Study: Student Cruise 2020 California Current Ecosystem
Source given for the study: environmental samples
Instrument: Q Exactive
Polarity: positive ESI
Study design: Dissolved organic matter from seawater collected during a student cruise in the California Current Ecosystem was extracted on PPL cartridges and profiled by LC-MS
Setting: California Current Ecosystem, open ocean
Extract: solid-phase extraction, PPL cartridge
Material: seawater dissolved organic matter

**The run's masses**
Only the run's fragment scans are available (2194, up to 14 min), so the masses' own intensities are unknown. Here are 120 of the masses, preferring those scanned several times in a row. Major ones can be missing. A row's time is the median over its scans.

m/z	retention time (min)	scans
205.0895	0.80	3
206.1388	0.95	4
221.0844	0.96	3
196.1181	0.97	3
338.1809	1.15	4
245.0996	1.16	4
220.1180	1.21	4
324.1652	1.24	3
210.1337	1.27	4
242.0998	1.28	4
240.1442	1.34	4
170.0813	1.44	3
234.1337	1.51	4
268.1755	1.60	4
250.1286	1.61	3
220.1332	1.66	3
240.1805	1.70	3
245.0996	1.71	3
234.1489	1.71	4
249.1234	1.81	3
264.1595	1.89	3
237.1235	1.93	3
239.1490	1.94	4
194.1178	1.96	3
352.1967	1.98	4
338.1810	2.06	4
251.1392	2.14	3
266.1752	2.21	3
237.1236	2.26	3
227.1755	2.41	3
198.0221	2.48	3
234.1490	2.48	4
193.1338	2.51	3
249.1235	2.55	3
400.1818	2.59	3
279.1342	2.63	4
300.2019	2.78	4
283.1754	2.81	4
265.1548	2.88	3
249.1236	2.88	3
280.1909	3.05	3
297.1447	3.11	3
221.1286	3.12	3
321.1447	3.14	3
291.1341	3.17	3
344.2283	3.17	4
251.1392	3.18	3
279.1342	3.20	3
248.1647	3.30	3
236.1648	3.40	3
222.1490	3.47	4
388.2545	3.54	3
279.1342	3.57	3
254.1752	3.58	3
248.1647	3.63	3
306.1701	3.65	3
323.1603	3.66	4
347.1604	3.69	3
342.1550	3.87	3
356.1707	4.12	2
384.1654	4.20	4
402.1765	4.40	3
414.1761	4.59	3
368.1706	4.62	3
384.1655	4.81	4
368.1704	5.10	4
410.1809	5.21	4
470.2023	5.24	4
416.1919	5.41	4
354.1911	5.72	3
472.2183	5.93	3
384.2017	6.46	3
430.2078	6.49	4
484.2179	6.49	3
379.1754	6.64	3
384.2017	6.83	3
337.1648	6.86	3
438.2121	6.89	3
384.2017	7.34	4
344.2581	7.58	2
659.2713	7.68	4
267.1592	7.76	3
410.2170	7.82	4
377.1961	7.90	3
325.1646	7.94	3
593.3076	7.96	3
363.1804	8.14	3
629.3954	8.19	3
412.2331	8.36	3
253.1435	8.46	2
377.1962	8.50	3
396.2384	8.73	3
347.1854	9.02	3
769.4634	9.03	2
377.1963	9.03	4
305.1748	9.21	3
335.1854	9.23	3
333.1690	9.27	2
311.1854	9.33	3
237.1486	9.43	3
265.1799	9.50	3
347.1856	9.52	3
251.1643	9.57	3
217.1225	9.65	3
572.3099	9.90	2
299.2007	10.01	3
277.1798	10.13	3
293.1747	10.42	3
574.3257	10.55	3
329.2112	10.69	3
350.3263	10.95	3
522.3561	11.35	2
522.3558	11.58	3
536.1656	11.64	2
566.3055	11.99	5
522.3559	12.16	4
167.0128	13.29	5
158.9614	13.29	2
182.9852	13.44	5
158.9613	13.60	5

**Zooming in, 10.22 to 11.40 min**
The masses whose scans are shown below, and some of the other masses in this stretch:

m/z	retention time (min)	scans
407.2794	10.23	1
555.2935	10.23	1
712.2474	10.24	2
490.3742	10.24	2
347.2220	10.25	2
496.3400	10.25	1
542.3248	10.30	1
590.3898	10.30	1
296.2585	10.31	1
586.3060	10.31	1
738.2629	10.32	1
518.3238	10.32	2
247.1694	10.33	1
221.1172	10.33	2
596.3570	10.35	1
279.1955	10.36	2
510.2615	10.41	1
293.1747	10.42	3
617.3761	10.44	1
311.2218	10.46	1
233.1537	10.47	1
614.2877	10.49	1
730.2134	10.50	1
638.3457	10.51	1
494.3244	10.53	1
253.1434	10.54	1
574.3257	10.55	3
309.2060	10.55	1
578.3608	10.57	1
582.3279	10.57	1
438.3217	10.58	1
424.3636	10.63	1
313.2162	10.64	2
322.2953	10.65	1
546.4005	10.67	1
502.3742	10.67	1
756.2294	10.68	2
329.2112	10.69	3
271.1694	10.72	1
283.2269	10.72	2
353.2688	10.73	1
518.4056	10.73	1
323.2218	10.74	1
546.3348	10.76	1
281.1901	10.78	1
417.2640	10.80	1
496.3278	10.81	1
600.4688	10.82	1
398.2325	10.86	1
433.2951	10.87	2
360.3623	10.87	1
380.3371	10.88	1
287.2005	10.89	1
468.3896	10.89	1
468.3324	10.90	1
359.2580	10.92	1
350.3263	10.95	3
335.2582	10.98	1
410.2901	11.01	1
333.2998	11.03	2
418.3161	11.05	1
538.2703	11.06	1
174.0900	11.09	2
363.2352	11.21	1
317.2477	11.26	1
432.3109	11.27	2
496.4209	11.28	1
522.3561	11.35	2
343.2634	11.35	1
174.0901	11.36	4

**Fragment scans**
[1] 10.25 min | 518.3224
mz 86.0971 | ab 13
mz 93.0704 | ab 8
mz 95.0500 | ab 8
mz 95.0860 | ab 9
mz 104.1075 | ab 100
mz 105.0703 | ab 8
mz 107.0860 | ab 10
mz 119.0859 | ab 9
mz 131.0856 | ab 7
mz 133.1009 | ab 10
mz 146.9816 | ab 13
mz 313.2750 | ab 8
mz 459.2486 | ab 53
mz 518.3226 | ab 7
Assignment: Likely the lipid LPC 16:0 (C24H50NO7P, [M+Na]+). Confidence 0.78.
Annotated peaks:
  86.0971 C5H12N+
  93.0704 C7H9+
  95.0500 C6H7O+
  95.0860 C7H11+
  104.1075 C5H14NO+
  105.0703 C8H9+
  107.0860 C8H11+
  119.0859 C9H11+
  131.0856 C10H11+
  146.9816 C2H5NaO4P+
  313.2750 C19H37O3+
  459.2486 C21H41NaO7P+ (C3H9N lost)
  518.3226 C24H50NNaO7P+ (precursor)

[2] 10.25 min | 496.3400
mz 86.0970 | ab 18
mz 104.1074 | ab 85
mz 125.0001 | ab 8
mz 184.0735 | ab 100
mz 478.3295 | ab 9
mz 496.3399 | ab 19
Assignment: Appears at about the same time as scan 1, and the two masses fit one molecule, C24H50NO7P, as [M+Na]+ there and [M+H]+ here. lysophosphatidylcholine; LPC 16:0; C24H50NO7P; [M+H]+.
Annotated peaks:
  86.0970 C5H12N+
  104.1074 C5H14NO+
  125.0001 C2H6O4P+
  184.0735 C5H15NO4P+
  478.3295 C24H49NO6P+ (H2O lost)
  496.3399 C24H51NO7P+ (precursor)

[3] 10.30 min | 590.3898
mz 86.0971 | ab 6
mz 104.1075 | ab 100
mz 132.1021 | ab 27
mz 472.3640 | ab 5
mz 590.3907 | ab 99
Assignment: Formula candidates: C30H56NO10+, score 0.81. Assuming C30H56NO10+: fragment formulas: 472.3640 C26H50NO6+, 132.1021 C6H14NO2+, 104.1075 C5H14NO+, 86.0971 C5H12N+.

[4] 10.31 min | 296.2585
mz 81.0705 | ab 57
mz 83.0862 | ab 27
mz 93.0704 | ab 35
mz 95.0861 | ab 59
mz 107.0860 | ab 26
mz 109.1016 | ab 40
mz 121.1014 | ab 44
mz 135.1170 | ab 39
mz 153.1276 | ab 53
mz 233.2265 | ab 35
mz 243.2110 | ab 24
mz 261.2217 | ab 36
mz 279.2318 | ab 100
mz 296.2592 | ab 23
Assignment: Composition C18H34NO2+; not identified further. Confidence 1.00.
Annotated peaks:
  81.0705 C6H9+
  83.0862 C6H11+
  93.0704 C7H9+
  95.0861 C7H11+
  107.0860 C8H11+ (C10H23NO2 lost)
  109.1016 C8H13+ (C10H21NO2 lost)
  121.1014 C9H13+ (C9H21NO2 lost)
  135.1170 C10H15+ (C8H19NO2 lost)
  153.1276 C10H17O+ (C8H17NO lost)
  233.2265 C17H29+ (CH5NO2 lost)
  243.2110 C18H27+ (2 H2O + NH3 lost)
  261.2217 C18H29O+ (H2O + NH3 lost)
  296.2592 C18H34NO2+ (precursor)

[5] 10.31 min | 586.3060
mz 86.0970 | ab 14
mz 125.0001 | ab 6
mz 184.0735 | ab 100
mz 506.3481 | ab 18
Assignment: Low-mass fragments fit 86.0970 C5H12N+. Formula candidates: C29H50NO7P2+, score 0.40.

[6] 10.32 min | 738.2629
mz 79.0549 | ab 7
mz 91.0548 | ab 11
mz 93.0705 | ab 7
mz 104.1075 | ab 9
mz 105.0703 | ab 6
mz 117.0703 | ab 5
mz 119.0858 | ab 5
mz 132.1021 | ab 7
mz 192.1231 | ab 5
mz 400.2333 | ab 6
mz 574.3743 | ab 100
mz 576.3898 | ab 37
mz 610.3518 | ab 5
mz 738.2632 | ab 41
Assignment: Low-mass fragments fit 132.1021 C6H14NO2+, 105.0703 C8H9+, 104.1075 C5H14NO+, 93.0705 C7H9+, 91.0548 C7H7+, 79.0549 C6H7+.

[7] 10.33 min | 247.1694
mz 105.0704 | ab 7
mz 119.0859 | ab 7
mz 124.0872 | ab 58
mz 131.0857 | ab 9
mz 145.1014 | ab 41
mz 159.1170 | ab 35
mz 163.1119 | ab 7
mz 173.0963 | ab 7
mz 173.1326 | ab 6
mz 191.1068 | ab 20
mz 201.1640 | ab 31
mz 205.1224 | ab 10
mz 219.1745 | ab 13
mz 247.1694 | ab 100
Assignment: Composition C16H23O2+; not identified further. Confidence 1.00.
Annotated peaks:
  105.0704 C8H9+ (C8H14O2 lost)
  119.0859 C9H11+ (C7H12O2 lost)
  131.0857 C10H11+ (C6H12O2 lost)
  159.1170 C12H15+ (C4H8O2 lost)
  163.1119 C11H15O+ (C5H8O lost)
  173.0963 C12H13O+ (C4H10O lost)
  173.1326 C13H17+ (C3H6O2 lost)
  191.1068 C12H15O2+ (C4H8 lost)
  201.1640 C15H21+ (CH2O2 lost)
  205.1224 C13H17O2+ (C3H6 lost)
  219.1745 C15H23O+ (CO lost)
  247.1694 C16H23O2+ (precursor)

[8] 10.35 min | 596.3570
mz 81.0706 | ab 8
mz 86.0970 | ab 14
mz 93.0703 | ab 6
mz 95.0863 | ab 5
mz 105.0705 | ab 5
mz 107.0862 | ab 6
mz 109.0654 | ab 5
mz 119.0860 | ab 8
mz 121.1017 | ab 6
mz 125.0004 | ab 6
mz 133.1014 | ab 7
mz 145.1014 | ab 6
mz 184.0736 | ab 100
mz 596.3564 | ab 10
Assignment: Best ion formula, uncertain: C28H55NO10P+. Confidence 0.59.
Annotated peaks:
  81.0706 C6H9+
  86.0970 C5H12N+
  93.0703 C7H9+
  95.0863 C7H11+
  105.0705 C8H9+
  107.0862 C8H11+
  109.0654 C7H9O+
  119.0860 C9H11+
  121.1017 C9H13+
  125.0004 C2H6O4P+
  184.0736 C5H15NO4P+
  596.3564 C28H55NO10P+ (precursor)

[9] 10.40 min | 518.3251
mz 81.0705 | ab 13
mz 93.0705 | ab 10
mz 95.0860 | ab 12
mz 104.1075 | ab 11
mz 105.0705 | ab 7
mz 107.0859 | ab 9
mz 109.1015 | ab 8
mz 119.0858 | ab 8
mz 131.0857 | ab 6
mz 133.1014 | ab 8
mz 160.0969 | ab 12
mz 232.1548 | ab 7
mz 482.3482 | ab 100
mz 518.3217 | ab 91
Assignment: Low-mass fragments fit 160.0969 C7H14NO3+, 131.0857 C10H11+, 119.0858 C9H11+, 109.1015 C8H13+, 107.0859 C8H11+, 105.0705 C8H9+, 104.1075 C5H14NO+, 95.0860 C7H11+, 93.0705 C7H9+, 81.0705 C6H9+.

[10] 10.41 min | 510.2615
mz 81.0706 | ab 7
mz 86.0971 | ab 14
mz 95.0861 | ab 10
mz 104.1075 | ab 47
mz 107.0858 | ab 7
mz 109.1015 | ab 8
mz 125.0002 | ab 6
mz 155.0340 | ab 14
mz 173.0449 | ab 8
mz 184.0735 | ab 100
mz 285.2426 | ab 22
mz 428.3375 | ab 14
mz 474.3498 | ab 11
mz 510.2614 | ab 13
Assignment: Low-mass fragments fit 173.0449 C7H9O5+, 109.1015 C8H13+, 107.0858 C8H11+, 104.1075 C5H14NO+, 95.0861 C7H11+, 86.0971 C5H12N+, 81.0706 C6H9+. Often a marker: 104.1075 (choline); isomers are possible. Formula candidates: C26H41NO7P+, score 0.39.

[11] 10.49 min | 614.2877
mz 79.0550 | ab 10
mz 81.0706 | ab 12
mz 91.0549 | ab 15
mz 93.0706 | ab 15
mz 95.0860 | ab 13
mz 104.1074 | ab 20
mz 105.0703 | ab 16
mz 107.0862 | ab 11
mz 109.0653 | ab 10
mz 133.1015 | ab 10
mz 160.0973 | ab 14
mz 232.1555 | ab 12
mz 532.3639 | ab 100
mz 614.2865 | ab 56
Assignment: Low-mass fragments fit 160.0973 C7H14NO3+, 109.0653 C7H9O+, 107.0862 C8H11+, 105.0703 C8H9+, 104.1074 C5H14NO+, 95.0860 C7H11+, 93.0706 C7H9+, 91.0549 C7H7+, 81.0706 C6H9+, 79.0550 C6H7+. Often a marker: 104.1074 (choline), 91.0549 (benzyl or tropylium); isomers are possible.

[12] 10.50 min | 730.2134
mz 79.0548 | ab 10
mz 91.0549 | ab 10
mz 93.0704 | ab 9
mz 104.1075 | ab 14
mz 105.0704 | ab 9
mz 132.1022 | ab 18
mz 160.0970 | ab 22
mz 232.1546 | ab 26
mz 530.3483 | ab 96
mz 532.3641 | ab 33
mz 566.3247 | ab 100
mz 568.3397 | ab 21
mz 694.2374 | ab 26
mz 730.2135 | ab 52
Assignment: Mass differences fit HCl to 694.2374. Low-mass fragments fit 160.0970 C7H14NO3+, 132.1022 C6H14NO2+, 105.0704 C8H9+, 104.1075 C5H14NO+, 93.0704 C7H9+, 91.0549 C7H7+, 79.0548 C6H7+.

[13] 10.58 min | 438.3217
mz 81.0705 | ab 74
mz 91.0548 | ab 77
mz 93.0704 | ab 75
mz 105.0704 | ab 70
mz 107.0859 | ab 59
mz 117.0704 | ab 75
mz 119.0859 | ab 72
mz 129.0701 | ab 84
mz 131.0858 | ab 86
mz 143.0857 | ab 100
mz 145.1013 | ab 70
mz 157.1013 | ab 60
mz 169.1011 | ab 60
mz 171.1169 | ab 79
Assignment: Composition C25H44NO5+; not identified further. Confidence 0.99.
Annotated peaks:
  81.0705 C6H9+
  91.0548 C7H7+
  93.0704 C7H9+
  105.0704 C8H9+
  107.0859 C8H11+
  117.0704 C9H9+
  119.0859 C9H11+
  129.0701 C10H9+
  131.0858 C10H11+
  143.0857 C11H11+
  157.1013 C12H13+
  169.1011 C13H13+
  171.1169 C13H15+

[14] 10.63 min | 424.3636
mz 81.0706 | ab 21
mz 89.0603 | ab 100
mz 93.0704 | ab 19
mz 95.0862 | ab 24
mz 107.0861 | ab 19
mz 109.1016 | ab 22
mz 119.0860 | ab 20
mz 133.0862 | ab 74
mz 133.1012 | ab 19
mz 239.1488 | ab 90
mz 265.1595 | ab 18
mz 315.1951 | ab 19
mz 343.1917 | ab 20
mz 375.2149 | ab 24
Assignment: [M+NH4]+ of C22H46O6; a weak lead is Laureth-5, CCCCCCCCCCCCOCCOCCOCCOCCOCCO or something close to it. Confidence 0.70.
Structure candidates for C22H46O6 [M+NH4]+, most likely first:
  Laureth-5, CCCCCCCCCCCCOCCOCCOCCOCCOCCO, p=17%
  CCCCCCCCCCC(C)OCCOCCOCCOCCOCCO, p=8%
  CCCCCCCCCC(CC)OCCOCCOCCOCCOCCO, p=5%
  something else, p=70%
Annotated peaks:
  81.0706 C6H9+
  93.0704 C7H9+
  95.0862 C7H11+
  107.0861 C8H11+
  109.1016 C8H13+
  119.0860 C9H11+
  239.1488 C10H23O6+ (C12H27N lost)

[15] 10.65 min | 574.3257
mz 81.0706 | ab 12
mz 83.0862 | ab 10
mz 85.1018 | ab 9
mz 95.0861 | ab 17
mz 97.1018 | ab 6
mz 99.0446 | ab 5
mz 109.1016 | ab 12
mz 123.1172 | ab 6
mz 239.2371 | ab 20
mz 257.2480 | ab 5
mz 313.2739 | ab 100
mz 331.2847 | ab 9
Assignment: Tentatively the lipid SQMG 16:0 (C25H48O11S, [M+NH4]+). Confidence 0.59.
Annotated peaks:
  81.0706 C6H9+
  83.0862 C6H11+
  85.1018 C6H13+
  95.0861 C7H11+
  97.1018 C7H13+
  99.0446 C5H7O2+
  109.1016 C8H13+
  123.1172 C9H15+
  239.2371 C16H31O+
  257.2480 C16H33O2+
  313.2739 C19H37O3+
  331.2847 C19H39O4+

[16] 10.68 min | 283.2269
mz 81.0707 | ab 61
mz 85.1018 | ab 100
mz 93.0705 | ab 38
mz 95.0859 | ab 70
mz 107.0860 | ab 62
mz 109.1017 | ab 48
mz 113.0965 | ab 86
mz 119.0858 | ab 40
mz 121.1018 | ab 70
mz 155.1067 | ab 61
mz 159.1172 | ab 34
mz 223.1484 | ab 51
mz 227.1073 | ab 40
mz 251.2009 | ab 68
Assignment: Mass differences fit CH4O to 251.2009. Formula candidates: C17H31O3+, score 0.77. Assuming C17H31O3+: fragments: 251.2009 C16H27O2+, 155.1067 C9H15O2+, 121.1018 C9H13+, 119.0858 C9H11+, 113.0965 C7H13O+, 109.1017 C8H13+, 107.0860 C8H11+, 95.0859 C7H11+, 93.0705 C7H9+, 85.1018 C6H13+, 81.0707 C6H9+.

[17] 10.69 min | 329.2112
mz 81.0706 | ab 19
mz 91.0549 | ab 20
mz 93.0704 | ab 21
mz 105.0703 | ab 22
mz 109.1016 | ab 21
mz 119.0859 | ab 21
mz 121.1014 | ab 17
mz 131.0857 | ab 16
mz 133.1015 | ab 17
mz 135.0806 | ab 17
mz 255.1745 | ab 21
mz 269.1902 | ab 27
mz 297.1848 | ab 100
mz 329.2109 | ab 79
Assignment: Composition C21H29O3+; not identified further. Confidence 1.00.
Annotated peaks:
  81.0706 C6H9+
  91.0549 C7H7+
  93.0704 C7H9+
  105.0703 C8H9+
  109.1016 C8H13+
  119.0859 C9H11+
  121.1014 C9H13+
  131.0857 C10H11+ (C11H18O3 lost)
  135.0806 C9H11O+ (C12H18O2 lost)
  255.1745 C18H23O+ (C3H6O2 lost)
  269.1902 C19H25O+ (C2H4O2 lost)
  329.2109 C21H29O3+ (precursor)

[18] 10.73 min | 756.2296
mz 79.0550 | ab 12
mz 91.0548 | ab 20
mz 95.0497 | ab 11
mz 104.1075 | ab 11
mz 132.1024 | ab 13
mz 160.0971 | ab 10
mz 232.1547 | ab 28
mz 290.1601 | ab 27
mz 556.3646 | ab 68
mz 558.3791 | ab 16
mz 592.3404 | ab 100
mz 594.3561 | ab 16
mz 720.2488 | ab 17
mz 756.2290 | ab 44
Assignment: Low-mass fragments fit 160.0971 C7H14NO3+, 132.1024 C6H14NO2+, 104.1075 C5H14NO+, 95.0497 C6H7O+, 91.0548 C7H7+, 79.0550 C6H7+. Often a marker: 91.0548 (benzyl or tropylium); isomers are possible.

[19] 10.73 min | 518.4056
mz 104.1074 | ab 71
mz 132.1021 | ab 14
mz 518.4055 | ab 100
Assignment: Composition C28H56NO7+; not identified further. Confidence 0.98.
Annotated peaks:
  104.1074 C5H14NO+
  132.1021 C6H14NO2+
  518.4055 C28H56NO7+ (precursor)

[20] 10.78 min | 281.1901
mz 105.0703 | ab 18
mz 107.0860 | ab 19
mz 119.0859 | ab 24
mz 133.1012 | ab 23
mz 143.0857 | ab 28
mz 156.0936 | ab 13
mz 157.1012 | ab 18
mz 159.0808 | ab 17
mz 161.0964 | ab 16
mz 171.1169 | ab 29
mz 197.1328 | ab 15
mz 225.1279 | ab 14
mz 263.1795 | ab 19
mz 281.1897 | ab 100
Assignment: Composition C20H25O+; not identified further. Confidence 1.00.
Annotated peaks:
  105.0703 C8H9+ (C12H16O lost)
  107.0860 C8H11+ (C12H14O lost)
  119.0859 C9H11+ (C11H14O lost)
  143.0857 C11H11+ (C9H14O lost)
  156.0936 C12H12+•
  157.1012 C12H13+ (C8H12O lost)
  159.0808 C11H11O+ (C9H14 lost)
  161.0964 C11H13O+ (C9H12 lost)
  171.1169 C13H15+ (C7H10O lost)
  197.1328 C15H17+ (C5H8O lost)
  225.1279 C16H17O+ (C4H8 lost)
  263.1795 C20H23+ (H2O lost)
  281.1897 C20H25O+ (precursor)

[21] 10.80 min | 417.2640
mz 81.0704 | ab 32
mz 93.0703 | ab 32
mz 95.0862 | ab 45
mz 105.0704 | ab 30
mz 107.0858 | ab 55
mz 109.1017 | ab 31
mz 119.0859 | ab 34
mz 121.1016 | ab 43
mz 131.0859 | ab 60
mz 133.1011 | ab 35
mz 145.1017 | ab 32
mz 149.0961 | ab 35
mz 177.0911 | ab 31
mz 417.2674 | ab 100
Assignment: Composition C25H37O5+; not identified further. Confidence 0.99.
Annotated peaks:
  81.0704 C6H9+
  93.0703 C7H9+
  95.0862 C7H11+
  105.0704 C8H9+
  107.0858 C8H11+
  109.1017 C8H13+
  119.0859 C9H11+
  121.1016 C9H13+
  131.0859 C10H11+
  149.0961 C10H13O+
  177.0911 C11H13O2+
  417.2674 C25H37O5+ (precursor)

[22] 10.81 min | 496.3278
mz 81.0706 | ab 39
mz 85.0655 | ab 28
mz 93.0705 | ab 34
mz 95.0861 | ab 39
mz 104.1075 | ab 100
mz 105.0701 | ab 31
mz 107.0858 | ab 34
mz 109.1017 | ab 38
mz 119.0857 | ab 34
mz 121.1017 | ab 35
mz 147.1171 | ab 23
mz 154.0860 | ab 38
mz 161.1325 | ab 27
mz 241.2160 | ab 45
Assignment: Composition C27H46NO7+; not identified further. Confidence 0.91.
Annotated peaks:
  81.0706 C6H9+
  85.0655 C5H9O+
  93.0705 C7H9+
  95.0861 C7H11+
  104.1075 C5H14NO+
  105.0701 C8H9+
  107.0858 C8H11+
  109.1017 C8H13+
  119.0857 C9H11+
  121.1017 C9H13+
  147.1171 C11H15+
  154.0860 C8H12NO2+
  161.1325 C12H17+

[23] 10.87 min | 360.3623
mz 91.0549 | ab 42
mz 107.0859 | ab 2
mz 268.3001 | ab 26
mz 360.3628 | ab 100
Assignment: Composition C25H46N+; not identified further. Confidence 1.00. Class: Benzene and substituted derivatives.
Annotated peaks:
  91.0549 C7H7+
  107.0859 C8H11+
  268.3001 C18H38N+ (C7H8 lost)
  360.3628 C25H46N+ (precursor)

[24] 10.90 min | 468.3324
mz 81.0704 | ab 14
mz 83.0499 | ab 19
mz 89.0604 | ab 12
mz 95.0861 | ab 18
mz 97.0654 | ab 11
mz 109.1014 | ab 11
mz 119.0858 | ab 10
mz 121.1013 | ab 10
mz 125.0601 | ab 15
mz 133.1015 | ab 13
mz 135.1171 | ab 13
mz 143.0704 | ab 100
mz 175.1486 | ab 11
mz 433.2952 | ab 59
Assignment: Composition C26H46NO6+; not identified further. Confidence 0.99.
Annotated peaks:
  81.0704 C6H9+
  83.0499 C5H7O+
  95.0861 C7H11+
  97.0654 C6H9O+
  109.1014 C8H13+
  119.0858 C9H11+
  121.1013 C9H13+
  125.0601 C7H9O2+
  135.1171 C10H15+
  143.0704 C7H11O3+
  175.1486 C13H19+
  433.2952 C26H41O5+ (H2O + NH3 lost)

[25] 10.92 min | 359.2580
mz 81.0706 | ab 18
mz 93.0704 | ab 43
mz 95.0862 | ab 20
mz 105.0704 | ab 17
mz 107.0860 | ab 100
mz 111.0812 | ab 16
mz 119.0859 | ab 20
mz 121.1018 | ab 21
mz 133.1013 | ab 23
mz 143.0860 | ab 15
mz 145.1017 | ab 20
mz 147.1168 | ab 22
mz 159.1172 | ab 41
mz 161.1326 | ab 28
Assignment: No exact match. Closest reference: Bufalin, CC12CCC(O)CC1CCC1C2CCC2(C)C(c3ccc(=O)oc3)CCC12O ([M+H]+ 387.2530), shifted by -27.9949 (-CO). That gives C23H34O3 ([M+H]+). The formula is firmer than the structure.
Annotated peaks:
  81.0706 C6H9+
  93.0704 C7H9+
  95.0862 C7H11+
  105.0704 C8H9+
  107.0860 C8H11+
  119.0859 C9H11+
  121.1018 C9H13+
  143.0860 C11H11+
  147.1168 C11H15+
  159.1172 C12H15+
  161.1326 C12H17+ (C11H18O3 lost)

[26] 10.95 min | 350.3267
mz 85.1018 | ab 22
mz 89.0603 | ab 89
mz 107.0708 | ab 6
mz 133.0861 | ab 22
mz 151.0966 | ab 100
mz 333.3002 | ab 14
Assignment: [M+NH4]+ of C19H40O4; a weak lead is 2-[2-(2-tridecoxyethoxy)ethoxy]ethanol, CCCCCCCCCCCCCOCCOCCOCCO or something close to it. Confidence 0.57.
Annotated peaks:
  85.1018 C6H13+
  107.0708 C4H11O3+
  151.0966 C6H15O4+ (C13H29N lost)
  333.3002 C19H41O4+ (NH3 lost)

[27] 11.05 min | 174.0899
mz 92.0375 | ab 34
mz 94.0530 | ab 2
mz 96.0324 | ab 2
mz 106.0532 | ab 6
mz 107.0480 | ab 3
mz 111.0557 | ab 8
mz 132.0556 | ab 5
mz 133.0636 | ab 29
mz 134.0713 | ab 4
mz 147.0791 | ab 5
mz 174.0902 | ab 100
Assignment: Mass differences fit HCN to 147.0791. Low-mass fragments fit 134.0713 C7H8N3+, 132.0556 C7H6N3+.

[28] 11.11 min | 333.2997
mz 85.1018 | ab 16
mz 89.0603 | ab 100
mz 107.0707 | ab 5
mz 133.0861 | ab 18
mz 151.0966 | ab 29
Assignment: Comes out with scan 26, and together they fit one molecule, C19H40O4, as [M+NH4]+ there and [M+H]+ here. [M+H]+ of C19H40O4; a weak lead is 2-[2-(2-tridecoxyethoxy)ethoxy]ethanol, CCCCCCCCCCCCCOCCOCCOCCO or something close to it. Confidence 0.62.
Annotated peaks:
  85.1018 C6H13+
  107.0707 C4H11O3+
  151.0966 C6H15O4+ (C13H26 lost)

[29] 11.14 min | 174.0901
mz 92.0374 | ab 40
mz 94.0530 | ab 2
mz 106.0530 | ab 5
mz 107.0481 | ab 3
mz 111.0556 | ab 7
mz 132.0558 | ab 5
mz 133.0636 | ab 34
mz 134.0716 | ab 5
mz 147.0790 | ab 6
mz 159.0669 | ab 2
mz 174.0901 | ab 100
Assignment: Mass differences fit HCN to 147.0790. Low-mass fragments fit 134.0716 C7H8N3+, 132.0558 C7H6N3+.

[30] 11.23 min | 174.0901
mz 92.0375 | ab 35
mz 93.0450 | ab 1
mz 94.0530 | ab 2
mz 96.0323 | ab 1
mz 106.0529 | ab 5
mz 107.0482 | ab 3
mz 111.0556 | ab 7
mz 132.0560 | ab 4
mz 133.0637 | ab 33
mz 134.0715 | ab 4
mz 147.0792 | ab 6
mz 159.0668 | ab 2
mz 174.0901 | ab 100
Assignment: Mass differences fit HCN to 147.0792. Low-mass fragments fit 159.0668 C8H7N4+, 134.0715 C7H8N3+, 132.0560 C7H6N3+.

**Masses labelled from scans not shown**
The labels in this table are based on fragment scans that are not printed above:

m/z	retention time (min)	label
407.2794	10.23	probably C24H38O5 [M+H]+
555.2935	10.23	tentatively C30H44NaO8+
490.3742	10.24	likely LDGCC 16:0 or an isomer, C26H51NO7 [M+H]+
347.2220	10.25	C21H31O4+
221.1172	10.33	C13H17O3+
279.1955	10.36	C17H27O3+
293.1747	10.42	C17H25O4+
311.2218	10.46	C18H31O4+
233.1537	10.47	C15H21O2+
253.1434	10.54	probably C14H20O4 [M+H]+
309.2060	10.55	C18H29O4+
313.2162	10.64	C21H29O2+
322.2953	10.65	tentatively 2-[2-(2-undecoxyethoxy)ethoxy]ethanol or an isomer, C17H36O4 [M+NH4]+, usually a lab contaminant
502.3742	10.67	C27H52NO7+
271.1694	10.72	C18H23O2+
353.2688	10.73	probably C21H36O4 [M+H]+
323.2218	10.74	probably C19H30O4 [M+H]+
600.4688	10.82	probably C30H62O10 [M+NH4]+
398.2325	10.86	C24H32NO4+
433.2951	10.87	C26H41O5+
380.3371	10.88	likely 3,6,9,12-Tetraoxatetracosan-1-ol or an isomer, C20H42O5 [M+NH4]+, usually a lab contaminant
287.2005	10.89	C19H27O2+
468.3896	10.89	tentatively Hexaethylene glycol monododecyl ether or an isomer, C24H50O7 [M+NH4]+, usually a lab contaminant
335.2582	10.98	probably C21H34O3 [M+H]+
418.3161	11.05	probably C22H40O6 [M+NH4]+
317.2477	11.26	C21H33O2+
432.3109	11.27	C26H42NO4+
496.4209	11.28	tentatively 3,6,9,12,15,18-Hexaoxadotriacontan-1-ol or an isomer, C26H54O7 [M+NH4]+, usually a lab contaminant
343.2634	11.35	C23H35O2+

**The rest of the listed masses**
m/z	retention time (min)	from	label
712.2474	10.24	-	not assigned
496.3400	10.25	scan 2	LPC 16:0, C24H50NO7P [M+H]+
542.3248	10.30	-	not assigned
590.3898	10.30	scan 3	not assigned
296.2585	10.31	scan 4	C18H34NO2+
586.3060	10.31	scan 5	not assigned
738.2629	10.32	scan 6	not assigned
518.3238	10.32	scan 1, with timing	probably [M+Na]+ of the molecule that gives 496.3400 (LPC 16:0)
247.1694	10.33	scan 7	C16H23O2+
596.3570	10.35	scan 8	tentatively C28H55NO10P+
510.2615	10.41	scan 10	not assigned
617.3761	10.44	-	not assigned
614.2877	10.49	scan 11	not assigned
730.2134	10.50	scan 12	not assigned
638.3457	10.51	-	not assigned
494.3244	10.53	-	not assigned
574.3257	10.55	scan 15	tentatively SQMG 16:0, C25H48O11S [M+NH4]+
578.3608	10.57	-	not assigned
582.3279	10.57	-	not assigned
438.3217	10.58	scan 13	C25H44NO5+
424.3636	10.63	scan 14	tentatively Laureth-5 or an isomer, C22H46O6 [M+NH4]+, usually a lab contaminant
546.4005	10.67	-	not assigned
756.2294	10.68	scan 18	not assigned
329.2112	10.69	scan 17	C21H29O3+
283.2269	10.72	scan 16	not assigned
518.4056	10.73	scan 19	C28H56NO7+
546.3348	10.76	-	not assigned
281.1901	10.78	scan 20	C20H25O+
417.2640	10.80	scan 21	C25H37O5+
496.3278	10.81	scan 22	C27H46NO7+
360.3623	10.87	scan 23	C25H46N+
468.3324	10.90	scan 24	C26H46NO6+
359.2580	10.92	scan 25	probably C23H34O3 [M+H]+
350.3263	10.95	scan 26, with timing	probably [M+NH4]+ of the molecule that gives 333.2998 (tentatively 2-[2-(2-tridecoxyethoxy)ethoxy]ethanol or an isomer), usually a lab contaminant
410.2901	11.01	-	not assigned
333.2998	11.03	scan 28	tentatively 2-[2-(2-tridecoxyethoxy)ethoxy]ethanol or an isomer, C19H40O4 [M+H]+, usually a lab contaminant
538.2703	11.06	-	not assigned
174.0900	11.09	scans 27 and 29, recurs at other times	not assigned (perhaps background, or a peak's tail)
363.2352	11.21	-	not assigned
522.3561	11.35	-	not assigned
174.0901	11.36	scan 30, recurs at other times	not assigned (perhaps background, or a peak's tail)

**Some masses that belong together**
- At 10.25 min, 2 masses probably come from one molecule, LPC 16:0 (C24H50NO7P): 496.3400 [M+H]+ and 518.3238 [M+Na]+.
- At 11.03 min, 2 masses probably come from one molecule, tentatively 2-[2-(2-tridecoxyethoxy)ethoxy]ethanol or an isomer (C19H40O4), usually a lab contaminant: 333.2998 [M+H]+ and 350.3263 [M+NH4]+.